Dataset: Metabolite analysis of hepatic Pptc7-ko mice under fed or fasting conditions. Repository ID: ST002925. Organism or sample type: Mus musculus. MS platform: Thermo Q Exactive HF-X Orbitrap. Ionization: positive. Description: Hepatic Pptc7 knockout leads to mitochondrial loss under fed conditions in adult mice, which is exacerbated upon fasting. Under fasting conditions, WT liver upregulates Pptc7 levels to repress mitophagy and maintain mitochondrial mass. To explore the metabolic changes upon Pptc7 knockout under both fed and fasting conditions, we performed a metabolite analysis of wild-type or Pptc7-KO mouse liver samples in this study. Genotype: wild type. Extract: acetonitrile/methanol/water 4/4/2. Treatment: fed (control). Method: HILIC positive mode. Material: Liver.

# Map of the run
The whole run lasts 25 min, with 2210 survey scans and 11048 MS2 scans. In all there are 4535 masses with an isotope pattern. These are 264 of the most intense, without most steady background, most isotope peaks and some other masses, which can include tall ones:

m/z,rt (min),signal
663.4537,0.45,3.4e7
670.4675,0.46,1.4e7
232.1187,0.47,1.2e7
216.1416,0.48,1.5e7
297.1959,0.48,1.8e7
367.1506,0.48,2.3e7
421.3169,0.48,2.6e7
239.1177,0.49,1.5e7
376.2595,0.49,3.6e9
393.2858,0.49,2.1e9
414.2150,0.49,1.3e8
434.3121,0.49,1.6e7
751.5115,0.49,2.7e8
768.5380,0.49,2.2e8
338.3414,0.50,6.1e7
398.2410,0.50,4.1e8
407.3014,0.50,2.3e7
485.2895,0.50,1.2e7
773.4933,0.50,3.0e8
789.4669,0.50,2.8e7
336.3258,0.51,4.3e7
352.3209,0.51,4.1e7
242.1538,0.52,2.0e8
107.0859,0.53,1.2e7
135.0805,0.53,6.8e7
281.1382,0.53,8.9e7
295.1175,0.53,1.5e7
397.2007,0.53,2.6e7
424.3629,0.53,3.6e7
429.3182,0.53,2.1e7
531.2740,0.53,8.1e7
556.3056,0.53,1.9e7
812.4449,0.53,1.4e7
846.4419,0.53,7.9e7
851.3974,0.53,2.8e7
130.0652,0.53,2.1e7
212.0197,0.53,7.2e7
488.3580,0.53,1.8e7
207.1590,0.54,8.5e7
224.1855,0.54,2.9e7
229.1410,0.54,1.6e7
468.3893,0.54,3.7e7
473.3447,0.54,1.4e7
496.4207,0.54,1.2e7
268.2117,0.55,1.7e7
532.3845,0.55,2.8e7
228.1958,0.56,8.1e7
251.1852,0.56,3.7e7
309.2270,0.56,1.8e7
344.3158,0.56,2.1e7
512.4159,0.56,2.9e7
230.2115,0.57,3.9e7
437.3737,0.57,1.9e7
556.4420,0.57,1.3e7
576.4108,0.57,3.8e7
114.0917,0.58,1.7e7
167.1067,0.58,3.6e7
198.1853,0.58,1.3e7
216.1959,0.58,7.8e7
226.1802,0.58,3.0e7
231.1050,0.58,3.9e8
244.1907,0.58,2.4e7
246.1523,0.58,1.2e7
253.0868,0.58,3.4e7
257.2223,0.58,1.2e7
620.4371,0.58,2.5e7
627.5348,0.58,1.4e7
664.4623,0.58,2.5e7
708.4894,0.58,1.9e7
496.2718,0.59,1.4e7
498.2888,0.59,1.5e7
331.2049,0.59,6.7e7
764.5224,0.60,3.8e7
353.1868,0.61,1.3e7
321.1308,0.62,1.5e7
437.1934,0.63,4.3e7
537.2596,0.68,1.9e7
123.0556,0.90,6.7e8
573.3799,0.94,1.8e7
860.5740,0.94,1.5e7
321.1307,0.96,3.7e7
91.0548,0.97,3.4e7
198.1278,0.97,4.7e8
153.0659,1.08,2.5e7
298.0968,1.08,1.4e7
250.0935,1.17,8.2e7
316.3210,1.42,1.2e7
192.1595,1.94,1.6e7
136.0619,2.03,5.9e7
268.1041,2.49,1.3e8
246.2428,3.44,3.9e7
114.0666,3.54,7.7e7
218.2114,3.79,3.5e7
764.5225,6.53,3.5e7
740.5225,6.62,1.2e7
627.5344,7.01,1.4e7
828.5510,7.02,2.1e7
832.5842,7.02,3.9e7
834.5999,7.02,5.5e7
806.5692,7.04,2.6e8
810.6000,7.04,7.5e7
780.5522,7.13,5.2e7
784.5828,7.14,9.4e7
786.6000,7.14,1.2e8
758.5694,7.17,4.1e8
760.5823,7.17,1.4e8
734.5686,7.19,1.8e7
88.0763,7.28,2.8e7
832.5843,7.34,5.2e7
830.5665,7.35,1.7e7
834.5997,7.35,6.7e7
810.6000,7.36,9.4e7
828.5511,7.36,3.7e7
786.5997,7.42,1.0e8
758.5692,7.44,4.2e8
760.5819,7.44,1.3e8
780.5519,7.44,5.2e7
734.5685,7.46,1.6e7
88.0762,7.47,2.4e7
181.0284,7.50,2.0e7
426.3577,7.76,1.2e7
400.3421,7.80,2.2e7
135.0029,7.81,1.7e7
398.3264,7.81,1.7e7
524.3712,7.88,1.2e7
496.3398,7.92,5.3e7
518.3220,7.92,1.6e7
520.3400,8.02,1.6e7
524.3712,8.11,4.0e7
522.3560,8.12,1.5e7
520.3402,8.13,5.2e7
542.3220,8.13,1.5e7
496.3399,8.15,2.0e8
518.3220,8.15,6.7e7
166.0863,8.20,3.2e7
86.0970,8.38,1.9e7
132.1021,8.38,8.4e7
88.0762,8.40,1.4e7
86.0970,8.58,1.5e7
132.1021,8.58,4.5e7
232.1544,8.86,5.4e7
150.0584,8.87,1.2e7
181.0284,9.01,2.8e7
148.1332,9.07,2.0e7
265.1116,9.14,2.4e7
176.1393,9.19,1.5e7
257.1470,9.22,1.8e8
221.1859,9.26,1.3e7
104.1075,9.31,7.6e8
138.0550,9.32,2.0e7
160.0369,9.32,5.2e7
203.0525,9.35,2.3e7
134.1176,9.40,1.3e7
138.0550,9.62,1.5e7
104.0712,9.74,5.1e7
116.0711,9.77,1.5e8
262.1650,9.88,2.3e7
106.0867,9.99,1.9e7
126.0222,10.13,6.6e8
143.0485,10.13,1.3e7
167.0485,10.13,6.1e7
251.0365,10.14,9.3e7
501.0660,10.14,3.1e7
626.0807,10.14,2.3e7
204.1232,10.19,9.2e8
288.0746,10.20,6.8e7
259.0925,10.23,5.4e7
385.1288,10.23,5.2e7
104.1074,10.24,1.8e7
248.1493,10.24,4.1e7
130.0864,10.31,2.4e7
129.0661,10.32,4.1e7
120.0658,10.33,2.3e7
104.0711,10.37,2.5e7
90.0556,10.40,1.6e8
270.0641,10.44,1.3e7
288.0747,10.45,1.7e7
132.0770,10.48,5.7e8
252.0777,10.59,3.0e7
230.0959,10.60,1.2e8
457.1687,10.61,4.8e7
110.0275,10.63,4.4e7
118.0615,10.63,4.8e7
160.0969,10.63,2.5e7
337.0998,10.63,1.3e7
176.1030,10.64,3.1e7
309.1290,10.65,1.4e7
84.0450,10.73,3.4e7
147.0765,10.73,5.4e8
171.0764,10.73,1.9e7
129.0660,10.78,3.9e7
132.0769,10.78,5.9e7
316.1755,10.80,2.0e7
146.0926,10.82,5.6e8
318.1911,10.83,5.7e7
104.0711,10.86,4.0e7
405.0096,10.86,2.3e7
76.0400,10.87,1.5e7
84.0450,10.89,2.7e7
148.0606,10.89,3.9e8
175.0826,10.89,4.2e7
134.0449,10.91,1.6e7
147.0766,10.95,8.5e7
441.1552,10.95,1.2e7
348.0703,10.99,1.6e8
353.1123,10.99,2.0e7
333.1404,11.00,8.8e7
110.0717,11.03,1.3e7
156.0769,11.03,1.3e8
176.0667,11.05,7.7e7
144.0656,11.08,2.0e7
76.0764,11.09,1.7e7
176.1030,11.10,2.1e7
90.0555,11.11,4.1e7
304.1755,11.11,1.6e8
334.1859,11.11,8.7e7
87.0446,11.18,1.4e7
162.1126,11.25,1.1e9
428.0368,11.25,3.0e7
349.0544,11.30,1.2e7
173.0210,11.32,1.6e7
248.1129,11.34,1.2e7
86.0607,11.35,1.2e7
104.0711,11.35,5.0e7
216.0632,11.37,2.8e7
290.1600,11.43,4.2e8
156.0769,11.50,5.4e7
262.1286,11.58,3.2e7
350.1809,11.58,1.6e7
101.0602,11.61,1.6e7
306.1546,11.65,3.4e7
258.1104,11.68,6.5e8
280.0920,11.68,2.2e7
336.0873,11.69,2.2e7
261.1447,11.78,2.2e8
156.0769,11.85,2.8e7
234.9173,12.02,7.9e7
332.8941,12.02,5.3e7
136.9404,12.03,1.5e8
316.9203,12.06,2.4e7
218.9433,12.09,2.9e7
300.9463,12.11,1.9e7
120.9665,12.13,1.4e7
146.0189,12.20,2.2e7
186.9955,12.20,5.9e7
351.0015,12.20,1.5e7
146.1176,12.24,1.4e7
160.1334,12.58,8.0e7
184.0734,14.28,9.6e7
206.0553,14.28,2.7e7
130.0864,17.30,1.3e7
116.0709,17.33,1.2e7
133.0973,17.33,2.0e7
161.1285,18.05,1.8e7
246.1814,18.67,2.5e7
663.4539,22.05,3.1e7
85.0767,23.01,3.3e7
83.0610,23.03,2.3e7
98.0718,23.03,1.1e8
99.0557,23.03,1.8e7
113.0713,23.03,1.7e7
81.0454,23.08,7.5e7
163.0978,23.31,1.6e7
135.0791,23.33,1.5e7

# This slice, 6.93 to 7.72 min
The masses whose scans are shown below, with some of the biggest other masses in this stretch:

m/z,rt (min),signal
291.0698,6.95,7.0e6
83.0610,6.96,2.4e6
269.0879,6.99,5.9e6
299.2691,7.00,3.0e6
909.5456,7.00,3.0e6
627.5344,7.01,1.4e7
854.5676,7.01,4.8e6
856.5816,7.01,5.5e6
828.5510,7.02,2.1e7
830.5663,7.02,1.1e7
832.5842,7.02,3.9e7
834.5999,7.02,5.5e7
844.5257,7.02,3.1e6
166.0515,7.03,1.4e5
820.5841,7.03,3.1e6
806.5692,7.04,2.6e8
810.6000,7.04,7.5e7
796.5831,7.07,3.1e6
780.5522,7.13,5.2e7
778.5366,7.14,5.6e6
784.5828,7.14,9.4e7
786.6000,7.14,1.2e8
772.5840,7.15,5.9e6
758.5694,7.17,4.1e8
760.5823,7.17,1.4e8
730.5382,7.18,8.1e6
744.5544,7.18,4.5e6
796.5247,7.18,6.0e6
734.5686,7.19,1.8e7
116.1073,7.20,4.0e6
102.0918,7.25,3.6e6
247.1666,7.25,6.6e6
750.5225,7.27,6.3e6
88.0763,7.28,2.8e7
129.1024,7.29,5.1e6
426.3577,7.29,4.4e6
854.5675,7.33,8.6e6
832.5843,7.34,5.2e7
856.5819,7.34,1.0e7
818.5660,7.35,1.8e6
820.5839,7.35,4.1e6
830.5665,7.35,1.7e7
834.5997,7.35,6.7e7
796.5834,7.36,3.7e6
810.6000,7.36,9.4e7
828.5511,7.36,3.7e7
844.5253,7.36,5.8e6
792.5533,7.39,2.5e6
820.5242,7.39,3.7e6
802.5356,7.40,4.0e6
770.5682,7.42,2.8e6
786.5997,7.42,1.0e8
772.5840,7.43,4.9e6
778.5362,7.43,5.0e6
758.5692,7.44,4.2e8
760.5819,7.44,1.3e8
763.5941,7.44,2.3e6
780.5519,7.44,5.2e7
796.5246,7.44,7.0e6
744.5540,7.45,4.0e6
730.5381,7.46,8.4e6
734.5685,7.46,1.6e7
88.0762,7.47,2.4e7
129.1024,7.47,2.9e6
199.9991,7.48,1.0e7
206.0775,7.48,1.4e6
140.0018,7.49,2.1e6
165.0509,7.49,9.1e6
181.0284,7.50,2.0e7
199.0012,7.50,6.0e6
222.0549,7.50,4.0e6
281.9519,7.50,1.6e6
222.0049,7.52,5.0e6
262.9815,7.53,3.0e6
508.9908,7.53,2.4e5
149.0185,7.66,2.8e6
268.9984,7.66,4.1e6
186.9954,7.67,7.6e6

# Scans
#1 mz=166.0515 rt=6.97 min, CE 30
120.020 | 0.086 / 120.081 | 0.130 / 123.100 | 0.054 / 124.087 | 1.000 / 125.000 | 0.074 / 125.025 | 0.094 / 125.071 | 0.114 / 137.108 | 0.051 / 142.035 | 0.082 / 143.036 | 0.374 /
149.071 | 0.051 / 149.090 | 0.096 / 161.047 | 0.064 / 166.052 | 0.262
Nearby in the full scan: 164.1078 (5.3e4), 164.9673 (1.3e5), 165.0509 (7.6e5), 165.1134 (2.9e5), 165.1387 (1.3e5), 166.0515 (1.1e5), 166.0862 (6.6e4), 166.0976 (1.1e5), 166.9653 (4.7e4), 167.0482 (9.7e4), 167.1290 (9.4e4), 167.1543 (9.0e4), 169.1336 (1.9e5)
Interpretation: No confident formula. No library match. The spectrum may be mixed.

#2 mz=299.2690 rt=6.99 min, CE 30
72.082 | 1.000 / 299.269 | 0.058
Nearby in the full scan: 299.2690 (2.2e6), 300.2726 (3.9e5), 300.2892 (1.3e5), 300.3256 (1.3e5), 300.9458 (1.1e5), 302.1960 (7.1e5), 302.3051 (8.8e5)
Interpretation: Ion formula C17H35N2O2+; adduct and structure open.
Peak formulas, by exact mass:
  72.082 C4H10N+
  299.269 C17H35N2O2+ precursor

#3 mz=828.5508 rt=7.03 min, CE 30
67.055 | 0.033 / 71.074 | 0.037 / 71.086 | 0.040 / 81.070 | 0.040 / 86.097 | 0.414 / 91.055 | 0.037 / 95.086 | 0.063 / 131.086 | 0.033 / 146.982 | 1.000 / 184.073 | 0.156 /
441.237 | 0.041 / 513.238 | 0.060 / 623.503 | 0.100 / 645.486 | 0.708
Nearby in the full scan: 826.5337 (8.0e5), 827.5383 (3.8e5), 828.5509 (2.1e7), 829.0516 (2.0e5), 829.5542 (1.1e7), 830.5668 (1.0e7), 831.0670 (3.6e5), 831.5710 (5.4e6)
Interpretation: Ion C46H80NNaO8P+, likely [M+Na]+ of C46H80NO8P; structure open.
Peak formulas, by exact mass:
  71.086 C5H11+
  86.097 C5H12N+
  95.086 C7H11+
  146.982 C2H5NaO4P+
  513.238 C27H39NaO6P+

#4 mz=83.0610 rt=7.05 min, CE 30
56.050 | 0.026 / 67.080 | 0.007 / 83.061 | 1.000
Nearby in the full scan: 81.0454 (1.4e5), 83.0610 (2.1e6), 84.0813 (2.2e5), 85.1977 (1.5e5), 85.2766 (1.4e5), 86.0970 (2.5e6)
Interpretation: Ion formula probably C4H7N2+.
Structure candidates for C4H6N2 [M+H]+, most likely first:
  Fomepizole, Cc1cn[nH]c1 5%
  1-Methylimidazole, Cn1ccnc1 5%
  2-Methylimidazole, Cc1ncc[nH]1 3%
  not listed 87%
Peak formulas, by exact mass:
  56.050 C3H6N+ (HCN lost)
  83.061 C4H7N2+ precursor

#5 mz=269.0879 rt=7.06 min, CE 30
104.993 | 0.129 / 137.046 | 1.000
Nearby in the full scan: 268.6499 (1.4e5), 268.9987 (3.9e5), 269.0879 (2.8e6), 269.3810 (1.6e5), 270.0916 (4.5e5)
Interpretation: [M+H]+ of C10H12N4O5, probably Inosine, O=c1nc[nH]c2c1ncn2C1OC(CO)C(O)C1O. Likely class: Purine nucleosides.
Structure candidates for C10H12N4O5 [M+H]+, most likely first:
  Inosine, O=c1nc[nH]c2c1ncn2C1OC(CO)C(O)C1O 74%
  Allopurinol riboside, OCC1OC(n2ncc3c(O)ncnc32)C(O)C1O 8%
  not listed 18%
Peak formulas, by exact mass:
  137.046 C5H5N4O+ (piece *n1cnc2c(=O)nc[nH]c21)

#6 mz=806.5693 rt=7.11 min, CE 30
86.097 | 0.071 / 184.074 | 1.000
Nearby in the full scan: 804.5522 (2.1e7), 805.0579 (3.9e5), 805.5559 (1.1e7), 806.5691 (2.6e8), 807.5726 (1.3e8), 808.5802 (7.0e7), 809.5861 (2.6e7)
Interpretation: Appears at about the same time as scan 3, and together they fit one molecule, C46H80NO8P, as [M+Na]+ there and [M+H]+ here. Lipid PC 38:6 (C46H80NO8P, [M+H]+); chains and positions are not fixed.
Peak formulas, by exact mass:
  86.097 C5H12N+
  184.074 C5H15NO4P+

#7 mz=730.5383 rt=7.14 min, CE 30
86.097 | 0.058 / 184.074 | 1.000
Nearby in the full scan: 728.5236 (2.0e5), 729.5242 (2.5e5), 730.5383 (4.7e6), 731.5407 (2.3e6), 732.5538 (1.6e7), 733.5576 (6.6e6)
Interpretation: Ion formula C40H77NO8P+; adduct and structure open. Likely class: Glycerophospholipids.
Peak formulas, by exact mass:
  86.097 C5H12N+
  184.074 C5H15NO4P+

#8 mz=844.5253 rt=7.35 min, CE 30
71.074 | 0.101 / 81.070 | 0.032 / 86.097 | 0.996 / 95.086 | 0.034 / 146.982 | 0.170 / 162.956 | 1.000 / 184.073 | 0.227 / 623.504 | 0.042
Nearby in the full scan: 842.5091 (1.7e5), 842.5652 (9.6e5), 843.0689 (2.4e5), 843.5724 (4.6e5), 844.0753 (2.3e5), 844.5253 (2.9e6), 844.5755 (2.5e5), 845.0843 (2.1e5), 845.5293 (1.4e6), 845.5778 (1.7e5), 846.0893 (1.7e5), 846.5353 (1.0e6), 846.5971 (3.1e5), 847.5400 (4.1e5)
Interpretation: Likely the lipid PC 38:6 (C46H80NO8P, [M+K]+). This ion alone may not settle the call.
Peak formulas, by exact mass:
  86.097 C5H12N+
  162.956 C2H5KO4P+

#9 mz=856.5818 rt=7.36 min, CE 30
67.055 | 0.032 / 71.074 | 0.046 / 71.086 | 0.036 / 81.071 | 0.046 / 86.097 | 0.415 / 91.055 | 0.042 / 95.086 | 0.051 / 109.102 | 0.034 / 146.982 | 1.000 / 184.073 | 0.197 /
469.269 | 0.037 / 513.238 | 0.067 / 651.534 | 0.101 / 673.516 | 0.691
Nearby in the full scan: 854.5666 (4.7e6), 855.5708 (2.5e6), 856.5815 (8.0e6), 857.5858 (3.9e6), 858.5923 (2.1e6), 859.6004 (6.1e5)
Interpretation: Ion C48H84NNaO8P+, likely [M+Na]+ of C48H84NO8P; structure open. Likely class: Glycerophospholipids.
Peak formulas, by exact mass:
  81.071 C6H9+
  86.097 C5H12N+
  91.055 C7H7+
  95.086 C7H11+
  146.982 C2H5NaO4P+
  513.238 C27H39NaO6P+

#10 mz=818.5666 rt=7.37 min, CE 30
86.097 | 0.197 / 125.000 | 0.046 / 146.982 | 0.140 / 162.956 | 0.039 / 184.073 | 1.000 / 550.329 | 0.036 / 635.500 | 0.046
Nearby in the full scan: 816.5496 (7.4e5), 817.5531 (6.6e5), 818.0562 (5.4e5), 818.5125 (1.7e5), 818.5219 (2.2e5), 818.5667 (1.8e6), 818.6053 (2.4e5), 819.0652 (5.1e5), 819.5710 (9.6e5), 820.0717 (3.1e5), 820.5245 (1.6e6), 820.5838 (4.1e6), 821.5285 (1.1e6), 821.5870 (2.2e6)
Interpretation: Ion formula C45H82NNaO8P+; adduct and structure open. Likely class: Glycerophospholipids.
Peak formulas, by exact mass:
  86.097 C5H12N+
  146.982 C2H5NaO4P+

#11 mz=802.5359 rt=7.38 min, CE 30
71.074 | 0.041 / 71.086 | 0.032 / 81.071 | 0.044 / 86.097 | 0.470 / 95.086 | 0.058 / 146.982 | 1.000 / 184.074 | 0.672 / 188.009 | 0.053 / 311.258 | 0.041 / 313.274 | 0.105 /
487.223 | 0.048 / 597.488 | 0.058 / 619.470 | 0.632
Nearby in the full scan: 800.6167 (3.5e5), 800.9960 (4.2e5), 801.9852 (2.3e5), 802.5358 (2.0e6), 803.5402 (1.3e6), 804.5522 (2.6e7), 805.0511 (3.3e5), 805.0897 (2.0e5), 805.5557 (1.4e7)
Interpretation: Ion formula C44H78NNaO8P+; adduct and structure open. Likely class: Glycerophospholipids.
Peak formulas, by exact mass:
  81.071 C6H9+
  86.097 C5H12N+
  95.086 C7H11+
  146.982 C2H5NaO4P+
  188.009 C4H8NNaO4P+
  311.258 C19H35O3+
  313.274 C19H37O3+
  487.223 C25H37NaO6P+

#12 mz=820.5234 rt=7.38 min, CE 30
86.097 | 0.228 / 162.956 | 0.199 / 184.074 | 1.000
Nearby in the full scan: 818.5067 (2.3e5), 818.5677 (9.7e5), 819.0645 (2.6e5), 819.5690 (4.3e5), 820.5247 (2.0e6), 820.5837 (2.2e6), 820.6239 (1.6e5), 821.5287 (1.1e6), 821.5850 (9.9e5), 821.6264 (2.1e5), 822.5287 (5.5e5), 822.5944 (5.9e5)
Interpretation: Ion formula C42H81KNNaO8P+; adduct and structure open. This ion alone may not settle the call.
Peak formulas, by exact mass:
  86.097 C5H12N+

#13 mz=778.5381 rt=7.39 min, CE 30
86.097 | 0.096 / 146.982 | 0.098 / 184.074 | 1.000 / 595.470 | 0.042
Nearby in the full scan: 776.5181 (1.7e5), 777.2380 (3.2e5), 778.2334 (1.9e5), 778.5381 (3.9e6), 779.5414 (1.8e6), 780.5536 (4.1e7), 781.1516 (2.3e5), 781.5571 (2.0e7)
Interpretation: Ion formula C42H78NNaO8P+; adduct and structure open. This ion alone may not settle the call.
Peak formulas, by exact mass:
  86.097 C5H12N+
  146.982 C2H5NaO4P+

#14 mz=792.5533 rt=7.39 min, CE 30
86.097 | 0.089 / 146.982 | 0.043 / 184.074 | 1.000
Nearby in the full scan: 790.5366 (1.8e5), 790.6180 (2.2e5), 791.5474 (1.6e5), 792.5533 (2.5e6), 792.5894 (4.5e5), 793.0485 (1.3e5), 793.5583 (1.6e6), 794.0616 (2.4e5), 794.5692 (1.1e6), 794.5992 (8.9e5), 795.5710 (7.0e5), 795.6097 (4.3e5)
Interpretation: Ion formula probably C45H79NO8P+.
Peak formulas, by exact mass:
  86.097 C5H12N+
  184.074 C5H15NO4P+

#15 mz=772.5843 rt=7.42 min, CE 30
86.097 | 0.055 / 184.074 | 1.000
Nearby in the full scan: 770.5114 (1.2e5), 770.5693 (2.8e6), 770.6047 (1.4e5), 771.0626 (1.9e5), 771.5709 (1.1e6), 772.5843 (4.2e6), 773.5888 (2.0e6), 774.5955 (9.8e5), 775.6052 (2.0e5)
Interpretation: Ion formula C43H83NO8P+; adduct and structure open. Likely class: Glycerophospholipids.
Peak formulas, by exact mass:
  86.097 C5H12N+
  184.074 C5H15NO4P+

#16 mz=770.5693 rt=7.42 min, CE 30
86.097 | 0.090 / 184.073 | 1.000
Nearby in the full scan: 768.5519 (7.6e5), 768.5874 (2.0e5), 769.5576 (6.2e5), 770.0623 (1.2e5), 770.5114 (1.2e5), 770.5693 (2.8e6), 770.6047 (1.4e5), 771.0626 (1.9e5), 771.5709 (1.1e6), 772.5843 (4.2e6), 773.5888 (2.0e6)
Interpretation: Ion formula C43H81NO8P+; adduct and structure open. Likely class: Glycerophospholipids.
Peak formulas, by exact mass:
  86.097 C5H12N+
  184.073 C5H15NO4P+

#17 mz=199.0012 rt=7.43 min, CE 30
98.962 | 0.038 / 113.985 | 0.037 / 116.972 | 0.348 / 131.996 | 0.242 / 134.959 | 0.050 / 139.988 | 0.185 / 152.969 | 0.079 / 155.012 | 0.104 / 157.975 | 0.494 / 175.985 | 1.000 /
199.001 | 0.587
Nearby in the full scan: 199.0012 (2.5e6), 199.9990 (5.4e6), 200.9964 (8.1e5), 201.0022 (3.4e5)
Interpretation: Reads as inorganic or metal-containing ion.

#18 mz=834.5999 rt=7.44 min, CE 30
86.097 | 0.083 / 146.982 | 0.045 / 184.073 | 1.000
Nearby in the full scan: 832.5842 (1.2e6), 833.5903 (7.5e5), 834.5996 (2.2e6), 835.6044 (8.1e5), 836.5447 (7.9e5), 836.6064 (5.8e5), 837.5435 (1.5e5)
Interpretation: Comes out with scan 9, and together they fit one molecule, C48H84NO8P, as [M+Na]+ there and [M+H]+ here. Lipid PC 40:6 (C48H84NO8P, [M+H]+); chains and positions are not fixed.
Peak formulas, by exact mass:
  86.097 C5H12N+
  184.073 C5H15NO4P+

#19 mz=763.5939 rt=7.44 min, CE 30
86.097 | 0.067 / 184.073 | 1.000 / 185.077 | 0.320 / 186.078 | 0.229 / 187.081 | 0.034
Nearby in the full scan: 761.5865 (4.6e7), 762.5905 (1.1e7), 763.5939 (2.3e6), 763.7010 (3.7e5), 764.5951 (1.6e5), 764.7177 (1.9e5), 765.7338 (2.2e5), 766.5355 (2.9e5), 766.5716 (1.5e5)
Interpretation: Ion formula probably C41H84N2O8P+.
Peak formulas, by exact mass:
  86.097 C5H12N+
  184.073 C5H15NO4P+

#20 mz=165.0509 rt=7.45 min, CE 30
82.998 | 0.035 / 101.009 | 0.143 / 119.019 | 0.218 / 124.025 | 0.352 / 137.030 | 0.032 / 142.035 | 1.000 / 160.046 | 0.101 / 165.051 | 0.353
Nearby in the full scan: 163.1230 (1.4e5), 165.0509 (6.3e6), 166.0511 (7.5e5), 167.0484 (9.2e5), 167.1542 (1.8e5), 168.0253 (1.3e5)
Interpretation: Reads as magnesium adduct ion (MgC6H9N2O2+).

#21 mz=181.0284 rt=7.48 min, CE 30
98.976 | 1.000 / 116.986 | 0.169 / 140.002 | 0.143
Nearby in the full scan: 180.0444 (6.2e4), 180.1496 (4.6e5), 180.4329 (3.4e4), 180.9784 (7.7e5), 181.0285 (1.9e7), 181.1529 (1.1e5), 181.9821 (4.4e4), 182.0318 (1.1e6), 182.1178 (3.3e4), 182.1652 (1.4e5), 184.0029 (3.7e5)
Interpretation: Reads as calcium adduct ion (CaC6H9N2O2+).

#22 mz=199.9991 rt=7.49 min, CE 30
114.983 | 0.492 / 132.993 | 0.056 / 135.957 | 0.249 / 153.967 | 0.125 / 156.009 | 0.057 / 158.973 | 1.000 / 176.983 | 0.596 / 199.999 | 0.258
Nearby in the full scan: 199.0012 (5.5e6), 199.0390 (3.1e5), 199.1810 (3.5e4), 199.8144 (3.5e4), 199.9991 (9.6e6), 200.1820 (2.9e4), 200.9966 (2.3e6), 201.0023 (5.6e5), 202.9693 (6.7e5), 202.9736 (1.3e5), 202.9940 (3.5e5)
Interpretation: Reads as inorganic or metal-containing ion.

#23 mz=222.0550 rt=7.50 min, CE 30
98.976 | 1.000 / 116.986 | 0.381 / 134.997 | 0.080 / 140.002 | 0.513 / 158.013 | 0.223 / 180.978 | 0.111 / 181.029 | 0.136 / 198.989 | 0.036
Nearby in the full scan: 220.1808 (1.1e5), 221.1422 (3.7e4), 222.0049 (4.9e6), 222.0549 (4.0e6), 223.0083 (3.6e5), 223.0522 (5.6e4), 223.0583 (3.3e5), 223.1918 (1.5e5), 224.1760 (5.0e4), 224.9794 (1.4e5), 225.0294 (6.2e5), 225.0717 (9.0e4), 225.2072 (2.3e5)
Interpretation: Reads as calcium adduct ion (CaC8H12N3O2+). The spectrum may be mixed.

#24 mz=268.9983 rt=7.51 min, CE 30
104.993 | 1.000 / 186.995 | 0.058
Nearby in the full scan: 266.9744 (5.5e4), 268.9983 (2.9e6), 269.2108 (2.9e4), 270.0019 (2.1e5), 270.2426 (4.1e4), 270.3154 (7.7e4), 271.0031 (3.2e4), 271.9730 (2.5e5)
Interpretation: Reads as salt cluster ion (C6H9O6Na4+). This scan alone may not settle the call.

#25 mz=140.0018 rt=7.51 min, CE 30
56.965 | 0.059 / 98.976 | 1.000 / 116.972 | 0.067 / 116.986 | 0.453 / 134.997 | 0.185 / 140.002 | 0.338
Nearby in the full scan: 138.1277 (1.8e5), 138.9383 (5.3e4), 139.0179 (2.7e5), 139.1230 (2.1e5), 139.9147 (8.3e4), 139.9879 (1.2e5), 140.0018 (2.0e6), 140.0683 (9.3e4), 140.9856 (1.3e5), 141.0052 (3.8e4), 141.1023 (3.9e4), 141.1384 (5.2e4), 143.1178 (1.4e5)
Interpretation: Reads as inorganic or metal-containing ion.

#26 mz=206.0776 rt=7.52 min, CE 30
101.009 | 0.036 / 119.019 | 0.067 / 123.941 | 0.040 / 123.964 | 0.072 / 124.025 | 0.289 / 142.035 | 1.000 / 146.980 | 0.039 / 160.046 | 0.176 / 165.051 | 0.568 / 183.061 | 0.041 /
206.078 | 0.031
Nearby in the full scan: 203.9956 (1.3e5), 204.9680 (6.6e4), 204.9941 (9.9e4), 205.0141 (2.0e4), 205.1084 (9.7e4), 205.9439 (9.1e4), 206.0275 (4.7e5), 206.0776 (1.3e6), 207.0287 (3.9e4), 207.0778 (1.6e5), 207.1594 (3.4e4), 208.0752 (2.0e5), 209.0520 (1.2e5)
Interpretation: Reads as magnesium adduct ion (MgC8H12N3O2+).

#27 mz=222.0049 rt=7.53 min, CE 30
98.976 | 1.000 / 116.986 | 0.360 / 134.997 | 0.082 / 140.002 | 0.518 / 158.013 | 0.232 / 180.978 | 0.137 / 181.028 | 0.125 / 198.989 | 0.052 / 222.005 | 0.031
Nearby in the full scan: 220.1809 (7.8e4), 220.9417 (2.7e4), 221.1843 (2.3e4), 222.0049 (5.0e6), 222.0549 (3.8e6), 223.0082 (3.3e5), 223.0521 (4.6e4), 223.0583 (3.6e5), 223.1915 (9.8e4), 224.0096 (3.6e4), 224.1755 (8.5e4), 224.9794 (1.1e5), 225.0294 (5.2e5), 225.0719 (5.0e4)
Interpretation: Reads as calcium adduct ion (CaC5H10O7+).

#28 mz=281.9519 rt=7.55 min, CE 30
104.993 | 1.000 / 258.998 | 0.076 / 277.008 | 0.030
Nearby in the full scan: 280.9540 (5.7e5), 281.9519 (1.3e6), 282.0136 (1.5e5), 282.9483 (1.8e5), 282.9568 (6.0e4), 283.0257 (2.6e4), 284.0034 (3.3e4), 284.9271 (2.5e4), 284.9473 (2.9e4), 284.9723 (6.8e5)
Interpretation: Reads as salt cluster ion (C4H8NO6PNa2K+).

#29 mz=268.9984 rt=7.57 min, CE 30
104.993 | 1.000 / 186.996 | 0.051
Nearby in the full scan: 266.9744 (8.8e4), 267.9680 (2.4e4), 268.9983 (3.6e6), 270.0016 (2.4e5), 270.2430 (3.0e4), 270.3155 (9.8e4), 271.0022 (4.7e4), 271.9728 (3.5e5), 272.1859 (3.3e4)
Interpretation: Reads as salt cluster ion (C6H9O6Na4+). This scan alone may not settle the call.

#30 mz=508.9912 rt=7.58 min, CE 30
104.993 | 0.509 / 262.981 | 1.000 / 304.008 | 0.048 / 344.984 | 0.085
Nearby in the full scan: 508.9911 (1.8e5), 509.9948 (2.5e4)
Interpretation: Reads as inorganic or metal-containing ion.

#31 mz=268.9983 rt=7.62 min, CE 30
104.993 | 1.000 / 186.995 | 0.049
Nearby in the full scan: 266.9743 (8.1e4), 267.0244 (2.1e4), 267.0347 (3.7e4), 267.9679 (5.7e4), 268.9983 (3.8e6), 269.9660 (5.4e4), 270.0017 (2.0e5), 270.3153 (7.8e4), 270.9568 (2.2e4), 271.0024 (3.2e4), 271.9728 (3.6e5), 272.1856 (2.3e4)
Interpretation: Reads as salt cluster ion (C6H9O6Na4+).

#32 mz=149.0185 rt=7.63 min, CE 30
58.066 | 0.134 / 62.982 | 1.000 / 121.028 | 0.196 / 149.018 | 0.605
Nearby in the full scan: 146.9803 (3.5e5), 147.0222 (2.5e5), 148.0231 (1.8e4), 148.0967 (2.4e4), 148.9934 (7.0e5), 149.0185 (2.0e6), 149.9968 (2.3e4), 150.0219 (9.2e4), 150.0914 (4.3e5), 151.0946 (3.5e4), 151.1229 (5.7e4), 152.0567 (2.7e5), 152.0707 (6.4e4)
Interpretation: Reads as inorganic or metal-containing ion. This scan alone may not settle the call.

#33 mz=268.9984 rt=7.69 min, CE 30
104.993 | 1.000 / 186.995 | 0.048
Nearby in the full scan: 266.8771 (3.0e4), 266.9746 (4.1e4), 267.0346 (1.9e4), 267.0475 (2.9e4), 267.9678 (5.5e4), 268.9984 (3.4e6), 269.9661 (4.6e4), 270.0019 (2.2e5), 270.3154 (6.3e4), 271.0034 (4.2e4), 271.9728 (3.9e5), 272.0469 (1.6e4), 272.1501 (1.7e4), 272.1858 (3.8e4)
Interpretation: Reads as salt cluster ion (C6H9O6Na4+). This scan alone may not settle the call.

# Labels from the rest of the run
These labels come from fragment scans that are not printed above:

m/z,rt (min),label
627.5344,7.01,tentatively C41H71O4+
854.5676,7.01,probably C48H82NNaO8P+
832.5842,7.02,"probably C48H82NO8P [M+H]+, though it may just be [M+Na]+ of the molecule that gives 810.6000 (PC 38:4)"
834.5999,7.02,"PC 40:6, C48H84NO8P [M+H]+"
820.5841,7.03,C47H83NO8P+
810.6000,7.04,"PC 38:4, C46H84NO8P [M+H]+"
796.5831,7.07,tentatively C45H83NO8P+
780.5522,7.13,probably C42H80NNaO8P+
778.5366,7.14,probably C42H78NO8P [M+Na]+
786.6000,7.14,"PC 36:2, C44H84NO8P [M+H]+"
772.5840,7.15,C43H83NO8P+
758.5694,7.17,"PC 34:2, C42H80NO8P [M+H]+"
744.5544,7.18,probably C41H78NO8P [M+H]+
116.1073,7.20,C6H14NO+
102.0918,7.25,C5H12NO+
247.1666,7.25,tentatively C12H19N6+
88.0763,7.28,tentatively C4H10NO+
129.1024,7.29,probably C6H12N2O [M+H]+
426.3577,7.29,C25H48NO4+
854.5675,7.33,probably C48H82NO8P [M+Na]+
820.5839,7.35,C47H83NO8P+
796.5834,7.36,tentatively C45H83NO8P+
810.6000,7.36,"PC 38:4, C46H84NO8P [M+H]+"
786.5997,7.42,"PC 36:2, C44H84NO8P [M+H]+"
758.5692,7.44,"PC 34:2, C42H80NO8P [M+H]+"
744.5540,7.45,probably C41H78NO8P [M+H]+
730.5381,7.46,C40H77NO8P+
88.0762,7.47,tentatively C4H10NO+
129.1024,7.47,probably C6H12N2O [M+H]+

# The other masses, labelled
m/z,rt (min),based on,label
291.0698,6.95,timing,probably [M+Na]+ of the molecule that gives 269.0879 (likely Inosine)
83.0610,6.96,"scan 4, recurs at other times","tentatively C4H7N2+ (perhaps background, or a peak's tail)"
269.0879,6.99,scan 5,"likely Inosine, C10H12N4O5 [M+H]+"
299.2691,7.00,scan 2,C17H35N2O2+
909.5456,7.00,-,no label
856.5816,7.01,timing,probably [M+Na]+ of the molecule that gives 834.5999 (PC 40:6)
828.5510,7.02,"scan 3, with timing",probably [M+Na]+ of the molecule that gives 806.5692 (PC 38:6)
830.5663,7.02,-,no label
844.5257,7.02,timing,probably [M+K]+ of the molecule that gives 806.5692 (PC 38:6)
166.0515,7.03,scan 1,no label
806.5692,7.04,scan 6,"PC 38:6, C46H80NO8P [M+H]+"
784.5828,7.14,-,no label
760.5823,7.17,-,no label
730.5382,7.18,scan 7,C40H77NO8P+
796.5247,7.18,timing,probably [M+K]+ of the molecule that gives 758.5694 (PC 34:2)
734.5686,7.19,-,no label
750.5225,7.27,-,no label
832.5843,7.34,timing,probably [M+Na]+ of the molecule that gives 810.6000 (PC 38:4)
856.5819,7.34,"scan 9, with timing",probably [M+Na]+ of the molecule that gives 834.5997 (PC 40:6)
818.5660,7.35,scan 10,C45H82NNaO8P+
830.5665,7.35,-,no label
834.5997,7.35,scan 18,"PC 40:6, C48H84NO8P [M+H]+"
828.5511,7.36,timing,probably [M+Na]+ of the molecule that gives 844.5253 (likely PC 38:6)
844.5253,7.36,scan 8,"likely PC 38:6, C46H80NO8P [M+K]+"
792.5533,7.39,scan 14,tentatively C45H79NO8P+
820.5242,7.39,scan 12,probably C42H81KNNaO8P+
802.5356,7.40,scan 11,C44H78NNaO8P+
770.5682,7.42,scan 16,C43H81NO8P+
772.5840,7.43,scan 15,C43H83NO8P+
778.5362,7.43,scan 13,probably C42H78NNaO8P+
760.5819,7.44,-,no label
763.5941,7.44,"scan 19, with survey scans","probably an isotope peak of 760.5819, and not the ion that its scan alone suggests"
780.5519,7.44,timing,probably [M+Na]+ of the molecule that gives 758.5692 (PC 34:2)
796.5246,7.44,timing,probably [M+K]+ of the molecule that gives 758.5692 (PC 34:2)
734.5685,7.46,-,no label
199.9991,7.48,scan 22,probably an inorganic or metal-containing ion
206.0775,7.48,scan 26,probably a magnesium adduct ion
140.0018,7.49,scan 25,probably an inorganic or metal-containing ion
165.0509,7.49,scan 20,probably a magnesium adduct ion
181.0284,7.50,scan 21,probably a calcium adduct ion
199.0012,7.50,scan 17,probably an inorganic or metal-containing ion
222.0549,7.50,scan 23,probably a calcium adduct ion
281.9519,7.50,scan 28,probably a salt cluster ion
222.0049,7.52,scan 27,probably a calcium adduct ion
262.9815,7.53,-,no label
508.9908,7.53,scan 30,probably an inorganic or metal-containing ion
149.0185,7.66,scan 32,probably an inorganic or metal-containing ion
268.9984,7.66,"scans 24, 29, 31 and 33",probably a salt cluster ion
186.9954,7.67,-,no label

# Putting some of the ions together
- At 6.99 min, 2 masses probably come from one molecule, likely Inosine (C10H12N4O5): 269.0879 [M+H]+ and 291.0698 [M+Na]+.
- At 7.02 min, 2 masses probably come from one molecule, PC 40:6 (C48H84NO8P): 834.5999 [M+H]+ and 856.5816 [M+Na]+.
- At 7.04 min, 3 masses probably come from one molecule, PC 38:6 (C46H80NO8P): 806.5692 [M+H]+, 828.5510 [M+Na]+ and 844.5257 [M+K]+.
- At 7.17 min, 2 masses probably come from one molecule, PC 34:2 (C42H80NO8P): 758.5694 [M+H]+ and 796.5247 [M+K]+.
- At 7.35 min, 2 masses probably come from one molecule, PC 40:6 (C48H84NO8P): 834.5997 [M+H]+ and 856.5819 [M+Na]+.
- At 7.36 min, 2 masses probably come from one molecule, likely PC 38:6 (C46H80NO8P): 844.5253 [M+K]+ and 828.5511 [M+Na]+.
- At 7.36 min, 2 masses probably come from one molecule, PC 38:4 (C46H84NO8P): 810.6000 [M+H]+ and 832.5843 [M+Na]+.
- At 7.44 min, 3 masses probably come from one molecule, PC 34:2 (C42H80NO8P): 758.5692 [M+H]+, 780.5519 [M+Na]+ and 796.5246 [M+K]+.